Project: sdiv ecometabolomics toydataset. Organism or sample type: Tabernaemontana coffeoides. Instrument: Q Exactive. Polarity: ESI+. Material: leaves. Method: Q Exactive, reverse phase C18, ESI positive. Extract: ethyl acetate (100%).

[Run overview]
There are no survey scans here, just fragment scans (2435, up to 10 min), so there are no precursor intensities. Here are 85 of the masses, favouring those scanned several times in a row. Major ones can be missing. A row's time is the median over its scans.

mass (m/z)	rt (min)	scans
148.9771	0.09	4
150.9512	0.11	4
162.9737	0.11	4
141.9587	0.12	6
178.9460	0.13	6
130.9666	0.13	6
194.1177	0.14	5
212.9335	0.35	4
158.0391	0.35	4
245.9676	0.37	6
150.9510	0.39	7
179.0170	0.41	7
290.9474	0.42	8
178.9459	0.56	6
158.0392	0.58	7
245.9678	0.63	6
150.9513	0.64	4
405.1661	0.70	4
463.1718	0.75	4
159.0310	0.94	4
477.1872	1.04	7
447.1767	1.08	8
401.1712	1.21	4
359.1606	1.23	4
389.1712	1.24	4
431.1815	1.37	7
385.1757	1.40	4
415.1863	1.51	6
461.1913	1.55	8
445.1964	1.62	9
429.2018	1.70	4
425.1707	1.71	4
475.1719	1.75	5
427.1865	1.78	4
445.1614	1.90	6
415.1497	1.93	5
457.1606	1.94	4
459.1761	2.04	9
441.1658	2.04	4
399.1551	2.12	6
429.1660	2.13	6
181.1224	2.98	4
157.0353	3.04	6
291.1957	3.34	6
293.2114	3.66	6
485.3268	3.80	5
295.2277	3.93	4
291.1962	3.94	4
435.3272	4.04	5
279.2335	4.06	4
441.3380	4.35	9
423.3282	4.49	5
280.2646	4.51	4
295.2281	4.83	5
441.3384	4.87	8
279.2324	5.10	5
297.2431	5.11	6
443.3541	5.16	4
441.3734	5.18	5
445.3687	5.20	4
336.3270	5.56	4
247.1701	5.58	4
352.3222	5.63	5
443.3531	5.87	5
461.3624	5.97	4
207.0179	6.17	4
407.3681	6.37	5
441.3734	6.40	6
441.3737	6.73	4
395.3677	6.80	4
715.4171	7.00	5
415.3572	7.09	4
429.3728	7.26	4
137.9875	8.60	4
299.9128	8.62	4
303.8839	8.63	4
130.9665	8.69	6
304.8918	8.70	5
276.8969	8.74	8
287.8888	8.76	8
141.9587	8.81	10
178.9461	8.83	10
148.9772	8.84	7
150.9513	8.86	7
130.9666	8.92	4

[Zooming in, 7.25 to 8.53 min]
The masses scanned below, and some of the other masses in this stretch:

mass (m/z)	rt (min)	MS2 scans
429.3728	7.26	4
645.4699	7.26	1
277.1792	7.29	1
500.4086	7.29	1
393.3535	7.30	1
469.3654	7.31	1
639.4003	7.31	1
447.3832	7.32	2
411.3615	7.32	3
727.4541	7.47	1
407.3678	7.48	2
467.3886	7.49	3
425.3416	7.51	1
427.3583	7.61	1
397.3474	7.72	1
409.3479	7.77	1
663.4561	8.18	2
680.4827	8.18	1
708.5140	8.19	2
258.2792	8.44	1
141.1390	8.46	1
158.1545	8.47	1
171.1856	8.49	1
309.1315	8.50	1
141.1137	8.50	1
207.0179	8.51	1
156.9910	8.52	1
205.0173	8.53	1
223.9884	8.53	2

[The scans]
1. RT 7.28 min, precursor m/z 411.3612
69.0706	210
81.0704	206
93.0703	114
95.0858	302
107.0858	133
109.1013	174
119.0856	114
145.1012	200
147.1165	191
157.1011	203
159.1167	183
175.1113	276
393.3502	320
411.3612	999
Ion formula C29H47O+; adduct and structure open. Class: Steroids and steroid derivatives.
Assigned peaks:
m/z 69.0706 C5H9+
m/z 81.0704 C6H9+
m/z 93.0703 C7H9+
m/z 95.0858 C7H11+
m/z 107.0858 C8H11+
m/z 109.1013 C8H13+
m/z 119.0856 C9H11+
m/z 145.1012 C11H13+
m/z 147.1165 C11H15+
m/z 157.1011 C12H13+
m/z 159.1167 C12H15+
m/z 175.1113 C12H15O+
m/z 411.3612 C29H47O+ (precursor)

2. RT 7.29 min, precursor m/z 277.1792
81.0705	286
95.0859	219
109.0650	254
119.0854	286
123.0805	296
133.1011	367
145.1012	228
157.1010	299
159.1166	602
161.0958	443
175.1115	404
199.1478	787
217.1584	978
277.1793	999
Ion formula C17H25O3+; adduct and structure open.
Assigned peaks:
m/z 81.0705 C6H9+
m/z 95.0859 C7H11+
m/z 109.0650 C7H9O+
m/z 119.0854 C9H11+
m/z 123.0805 C8H11O+
m/z 133.1011 C10H13+
m/z 145.1012 C11H13+
m/z 157.1010 C12H13+
m/z 159.1166 C12H15+
m/z 161.0958 C11H13O+
m/z 175.1115 C12H15O+
m/z 199.1478 C15H19+ loss of C2H6O3
m/z 217.1584 C15H21O+ loss of C2H4O2
m/z 277.1793 C17H25O3+ (precursor)

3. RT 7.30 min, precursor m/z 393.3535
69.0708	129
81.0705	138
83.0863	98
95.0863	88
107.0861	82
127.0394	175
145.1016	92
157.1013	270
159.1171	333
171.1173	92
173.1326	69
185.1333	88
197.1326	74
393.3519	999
Tentative composition C29H45+. This ion alone may not settle the call.
Assigned peaks:
m/z 69.0708 C5H9+
m/z 81.0705 C6H9+
m/z 83.0863 C6H11+
m/z 95.0863 C7H11+
m/z 107.0861 C8H11+
m/z 145.1016 C11H13+
m/z 157.1013 C12H13+
m/z 159.1171 C12H15+
m/z 171.1173 C13H15+
m/z 173.1326 C13H17+
m/z 185.1333 C14H17+
m/z 197.1326 C15H17+
m/z 393.3519 C29H45+ (precursor)

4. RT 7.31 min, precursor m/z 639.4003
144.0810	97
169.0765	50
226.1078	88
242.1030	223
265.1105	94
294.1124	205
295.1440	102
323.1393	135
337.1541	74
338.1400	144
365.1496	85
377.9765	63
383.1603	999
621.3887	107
Tentative composition C37H55N2O7+.
Assigned peaks:
m/z 144.0810 C10H10N+
m/z 169.0765 C11H9N2+
m/z 226.1078 C11H16NO4+
m/z 242.1030 C11H16NO5+
m/z 294.1124 C18H16NO3+
m/z 295.1440 C18H19N2O2+
m/z 323.1393 C19H19N2O3+
m/z 338.1400 C20H20NO4+
m/z 365.1496 C21H21N2O4+
m/z 383.1603 C21H23N2O5+
m/z 621.3887 C37H53N2O6+ loss of H2O

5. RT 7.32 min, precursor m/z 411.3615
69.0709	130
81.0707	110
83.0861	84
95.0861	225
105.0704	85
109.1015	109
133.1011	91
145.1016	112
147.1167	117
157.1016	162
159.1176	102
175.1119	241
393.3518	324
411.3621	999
Ion formula C29H47O+; adduct and structure open. Class: Steroids and steroid derivatives.
Assigned peaks:
m/z 69.0709 C5H9+
m/z 81.0707 C6H9+
m/z 83.0861 C6H11+
m/z 95.0861 C7H11+
m/z 105.0704 C8H9+
m/z 109.1015 C8H13+
m/z 133.1011 C10H13+
m/z 145.1016 C11H13+
m/z 147.1167 C11H15+
m/z 157.1016 C12H13+
m/z 159.1176 C12H15+
m/z 175.1119 C12H15O+
m/z 393.3518 C29H45+ loss of H2O
m/z 411.3621 C29H47O+ (precursor)

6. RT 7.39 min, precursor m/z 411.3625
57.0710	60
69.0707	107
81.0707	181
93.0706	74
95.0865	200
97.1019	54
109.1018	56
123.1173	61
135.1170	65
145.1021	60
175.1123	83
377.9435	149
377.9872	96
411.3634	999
Ion formula C29H47O+; adduct and structure open. Class: Steroids and steroid derivatives.
Candidates for C29H46O [M+H]+, with the chance of each:
Stigmasta-3,5-dien-7-one, CCC(CCC(C)C1CCC2C3C(=O)C=C4C=CCCC4(C)C3CCC12C)C(C)C: 0.13
Stigmasta-4,6-dien-3-one, CCC(CCC(C)C1CCC2C3C=CC4=CC(=O)CCC4(C)C3CCC12C)C(C)C: 0.11
CCC(CCC(C)C1CCC2C3CC(=O)C4=CC=CCC4(C)C3CCC12C)C(C)C: 0.04
other: 0.72
Assigned peaks:
m/z 57.0710 C4H9+
m/z 69.0707 C5H9+
m/z 81.0707 C6H9+
m/z 93.0706 C7H9+
m/z 95.0865 C7H11+
m/z 97.1019 C7H13+
m/z 109.1018 C8H13+
m/z 123.1173 C9H15+
m/z 135.1170 C10H15+
m/z 145.1021 C11H13+
m/z 175.1123 C12H15O+
m/z 411.3634 C29H47O+ (precursor)

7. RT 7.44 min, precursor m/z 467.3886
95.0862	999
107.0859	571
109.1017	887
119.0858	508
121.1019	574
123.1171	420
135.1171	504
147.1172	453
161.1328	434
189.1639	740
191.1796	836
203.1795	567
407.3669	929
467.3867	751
Ion formula C32H51O2+; adduct and structure open. Class: Prenol lipids.
Assigned peaks:
m/z 95.0862 C7H11+
m/z 107.0859 C8H11+
m/z 109.1017 C8H13+
m/z 119.0858 C9H11+
m/z 123.1171 C9H15+
m/z 135.1171 C10H15+
m/z 147.1172 C11H15+
m/z 161.1328 C12H17+
m/z 189.1639 C14H21+
m/z 191.1796 C14H23+
m/z 203.1795 C15H23+
m/z 407.3669 C30H47+ loss of C2H4O2
m/z 467.3867 C32H51O2+ (precursor)

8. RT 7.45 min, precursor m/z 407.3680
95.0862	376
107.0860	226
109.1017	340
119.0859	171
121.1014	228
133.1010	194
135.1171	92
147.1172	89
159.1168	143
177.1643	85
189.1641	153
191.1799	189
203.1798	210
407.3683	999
Ion formula C30H47+; adduct and structure open.
Assigned peaks:
m/z 95.0862 C7H11+
m/z 107.0860 C8H11+
m/z 109.1017 C8H13+
m/z 119.0859 C9H11+
m/z 133.1010 C10H13+
m/z 135.1171 C10H15+
m/z 147.1172 C11H15+
m/z 159.1168 C12H15+
m/z 177.1643 C13H21+
m/z 189.1641 C14H21+
m/z 191.1799 C14H23+
m/z 203.1798 C15H23+
m/z 407.3683 C30H47+ (precursor)

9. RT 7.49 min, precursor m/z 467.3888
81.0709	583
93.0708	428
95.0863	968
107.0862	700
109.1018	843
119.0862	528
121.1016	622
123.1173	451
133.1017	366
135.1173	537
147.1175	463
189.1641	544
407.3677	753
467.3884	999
Ion formula C32H51O2+; adduct and structure open. Class: Prenol lipids.
Assigned peaks:
m/z 81.0709 C6H9+
m/z 93.0708 C7H9+
m/z 95.0863 C7H11+
m/z 107.0862 C8H11+
m/z 109.1018 C8H13+
m/z 119.0862 C9H11+
m/z 123.1173 C9H15+
m/z 133.1017 C10H13+
m/z 135.1173 C10H15+
m/z 147.1175 C11H15+
m/z 189.1641 C14H21+
m/z 407.3677 C30H47+ loss of C2H4O2
m/z 467.3884 C32H51O2+ (precursor)

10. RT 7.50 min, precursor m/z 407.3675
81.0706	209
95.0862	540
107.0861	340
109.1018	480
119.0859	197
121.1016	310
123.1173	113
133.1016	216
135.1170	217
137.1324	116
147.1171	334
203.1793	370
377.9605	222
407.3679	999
Ion formula C30H47+; adduct and structure open.
Assigned peaks:
m/z 81.0706 C6H9+
m/z 95.0862 C7H11+
m/z 107.0861 C8H11+
m/z 109.1018 C8H13+
m/z 119.0859 C9H11+
m/z 123.1173 C9H15+
m/z 133.1016 C10H13+
m/z 135.1170 C10H15+
m/z 137.1324 C10H17+
m/z 147.1171 C11H15+
m/z 203.1793 C15H23+
m/z 407.3679 C30H47+ (precursor)

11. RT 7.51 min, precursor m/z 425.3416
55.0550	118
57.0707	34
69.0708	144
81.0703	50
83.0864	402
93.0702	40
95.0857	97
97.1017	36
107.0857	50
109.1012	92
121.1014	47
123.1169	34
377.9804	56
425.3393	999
Ranked ion formulas (unconfirmed): C29H45O2+ 0.73. Under C29H45O2+: fragments: 123.1169 C9H15+, 109.1012 C8H13+, 107.0857 C8H11+, 97.1017 C7H13+, 95.0857 C7H11+, 93.0702 C7H9+, 83.0864 C6H11+, 81.0703 C6H9+, 69.0708 C5H9+, 57.0707 C4H9+, 55.0550 C4H7+.

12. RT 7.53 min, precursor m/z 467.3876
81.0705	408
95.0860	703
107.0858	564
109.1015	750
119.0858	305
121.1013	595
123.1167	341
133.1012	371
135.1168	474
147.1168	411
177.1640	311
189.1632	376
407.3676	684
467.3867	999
Ion formula C32H51O2+; adduct and structure open. Class: Prenol lipids.
Assigned peaks:
m/z 81.0705 C6H9+
m/z 95.0860 C7H11+
m/z 107.0858 C8H11+
m/z 109.1015 C8H13+
m/z 119.0858 C9H11+
m/z 123.1167 C9H15+
m/z 133.1012 C10H13+
m/z 135.1168 C10H15+
m/z 147.1168 C11H15+
m/z 177.1640 C13H21+
m/z 407.3676 C30H47+ loss of C2H4O2
m/z 467.3867 C32H51O2+ (precursor)

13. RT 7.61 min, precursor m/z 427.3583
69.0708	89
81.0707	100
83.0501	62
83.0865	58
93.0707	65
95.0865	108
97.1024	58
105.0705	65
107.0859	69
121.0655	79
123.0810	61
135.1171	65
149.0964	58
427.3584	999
Likely formula C29H46O2 ([M+H]+, ion C29H47O2+). Class: Steroids and steroid derivatives.
Candidates for C29H46O2 [M+H]+, with the chance of each:
Stigmast-4-ene-3,6-dione, CCC(CCC(C)C1CCC2C3CC(=O)C4=CC(=O)CCC4(C)C3CCC12C)C(C)C: 0.18
Stigmast-5-ene-3,7-dione, CCC(CCC(C)C1CCC2C3C(=O)C=C4CC(=O)CCC4(C)C3CCC12C)C(C)C: 0.06
Cholesta-3,5-dien-3-ol acetate, CC(=O)OC1=CC2=CCC3C(CCC4(C)C(C(C)CCCC(C)C)CCC34)C2(C)CC1: 0.05
CCC(CCC(C)C1CCC2(C)C1CCC1C2CC(=O)C2=CC(=O)CCC21C)C(C)C: 0.03
other: 0.68
Assigned peaks:
m/z 69.0708 C5H9+
m/z 81.0707 C6H9+
m/z 83.0501 C5H7O+
m/z 83.0865 C6H11+
m/z 93.0707 C7H9+
m/z 95.0865 C7H11+
m/z 97.1024 C7H13+
m/z 105.0705 C8H9+
m/z 107.0859 C8H11+
m/z 121.0655 C8H9O+
m/z 123.0810 C8H11O+
m/z 135.1171 C10H15+
m/z 149.0964 C10H13O+
m/z 427.3584 C29H47O2+ (precursor)

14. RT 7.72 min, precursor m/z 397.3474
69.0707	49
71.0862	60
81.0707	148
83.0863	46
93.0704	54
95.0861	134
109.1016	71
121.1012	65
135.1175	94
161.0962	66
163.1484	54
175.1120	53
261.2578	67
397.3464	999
Likely formula C28H44O ([M+H]+, ion C28H45O+). Class: Steroids and steroid derivatives.
Assigned peaks:
m/z 69.0707 C5H9+
m/z 71.0862 C5H11+
m/z 81.0707 C6H9+
m/z 83.0863 C6H11+
m/z 93.0704 C7H9+
m/z 95.0861 C7H11+
m/z 109.1016 C8H13+
m/z 135.1175 C10H15+
m/z 161.0962 C11H13O+
m/z 163.1484 C12H19+
m/z 175.1120 C12H15O+
m/z 261.2578 C19H33+
m/z 397.3464 C28H45O+ (precursor)

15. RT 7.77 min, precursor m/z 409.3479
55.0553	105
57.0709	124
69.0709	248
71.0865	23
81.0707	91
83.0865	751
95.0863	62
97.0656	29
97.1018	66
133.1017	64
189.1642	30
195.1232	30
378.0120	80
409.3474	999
Ion formula C29H45O+; adduct and structure open.
Assigned peaks:
m/z 55.0553 C4H7+
m/z 57.0709 C4H9+
m/z 69.0709 C5H9+
m/z 81.0707 C6H9+
m/z 83.0865 C6H11+
m/z 95.0863 C7H11+
m/z 97.1018 C7H13+
m/z 133.1017 C10H13+
m/z 189.1642 C14H21+
m/z 409.3474 C29H45O+ (precursor)

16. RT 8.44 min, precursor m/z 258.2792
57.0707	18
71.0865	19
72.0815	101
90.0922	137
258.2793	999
Tentatively dodecyl-(2-hydroxyethyl)-dimethylazanium, CCCCCCCCCCCC[N+](C)(C)CCO or a related isomer (C16H36NO, [M]+). Class: Organonitrogen compounds.
Candidates for C16H36NO [M]+, with the chance of each:
dodecyl-(2-hydroxyethyl)-dimethylazanium, CCCCCCCCCCCC[N+](C)(C)CCO: 0.39
other: 0.61
Assigned peaks:
m/z 57.0707 C4H9+
m/z 71.0865 C5H11+
m/z 72.0815 C4H10N+
m/z 90.0922 C4H12NO+
m/z 258.2793 C16H36NO+ (precursor)

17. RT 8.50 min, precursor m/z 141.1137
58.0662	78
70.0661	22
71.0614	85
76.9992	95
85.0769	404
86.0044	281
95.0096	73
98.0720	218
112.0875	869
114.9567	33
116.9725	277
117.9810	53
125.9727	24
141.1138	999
Likely formula C6H12N4 ([M+H]+, ion C6H13N4+). Class: Diazinanes.
Assigned peaks:
m/z 58.0662 C3H8N+ loss of C3H5N3
m/z 71.0614 C3H7N2+ loss of C3H6N2
m/z 85.0769 C4H9N2+ loss of C2H4N2
m/z 98.0720 C4H8N3+ loss of C2H5N
m/z 112.0875 C5H10N3+ loss of CH3N
m/z 141.1138 C6H13N4+ (precursor)

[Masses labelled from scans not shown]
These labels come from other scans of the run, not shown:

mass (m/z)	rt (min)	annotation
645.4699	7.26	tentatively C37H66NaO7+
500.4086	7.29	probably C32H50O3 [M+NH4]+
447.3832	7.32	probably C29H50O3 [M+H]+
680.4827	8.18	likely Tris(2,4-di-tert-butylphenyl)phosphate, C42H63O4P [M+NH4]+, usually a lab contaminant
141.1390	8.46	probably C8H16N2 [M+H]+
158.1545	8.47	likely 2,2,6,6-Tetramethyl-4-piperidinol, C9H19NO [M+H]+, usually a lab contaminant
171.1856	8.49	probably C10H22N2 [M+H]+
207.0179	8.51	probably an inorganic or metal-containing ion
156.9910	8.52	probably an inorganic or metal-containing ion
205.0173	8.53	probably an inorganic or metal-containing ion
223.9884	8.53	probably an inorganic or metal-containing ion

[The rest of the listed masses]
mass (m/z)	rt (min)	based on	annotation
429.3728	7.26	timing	probably [M+H-H2O]+ of the molecule that gives 447.3832 (C29H50O3)
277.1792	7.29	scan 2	C17H25O3+
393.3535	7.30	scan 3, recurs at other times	tentatively C29H45+ (perhaps background, or a peak's tail)
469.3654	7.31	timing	probably [M+Na]+ of the molecule that gives 447.3832 (C29H50O3)
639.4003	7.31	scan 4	tentatively C37H55N2O7+
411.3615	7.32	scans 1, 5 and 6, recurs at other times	C29H47O+ (perhaps background, or a peak's tail)
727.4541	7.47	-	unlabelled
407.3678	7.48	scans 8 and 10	C30H47+
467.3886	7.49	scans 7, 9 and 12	C32H51O2+
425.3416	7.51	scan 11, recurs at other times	unlabelled (perhaps background, or a peak's tail)
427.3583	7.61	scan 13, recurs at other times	probably C29H46O2 [M+H]+ (perhaps background, or a peak's tail)
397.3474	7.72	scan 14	probably C28H44O [M+H]+
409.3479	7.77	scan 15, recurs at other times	C29H45O+ (perhaps background, or a peak's tail)
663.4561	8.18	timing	probably [M+H]+ of the molecule that gives 680.4827 (likely Tris(2,4-di-tert-butylphenyl)phosphate), usually a lab contaminant
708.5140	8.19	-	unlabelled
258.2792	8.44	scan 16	tentatively dodecyl-(2-hydroxyethyl)-dimethylazanium or an isomer, C16H36NO [M]+, usually a lab contaminant
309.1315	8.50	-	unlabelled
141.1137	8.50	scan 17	probably C6H12N4 [M+H]+

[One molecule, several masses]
- At 7.32 min, 3 masses probably come from one molecule, C29H50O3: 447.3832 [M+H]+, 469.3654 [M+Na]+ and 429.3728 [M+H-H2O]+.
- At 8.18 min, 2 masses probably come from one molecule, likely Tris(2,4-di-tert-butylphenyl)phosphate (C42H63O4P), usually a lab contaminant: 680.4827 [M+NH4]+ and 663.4561 [M+H]+.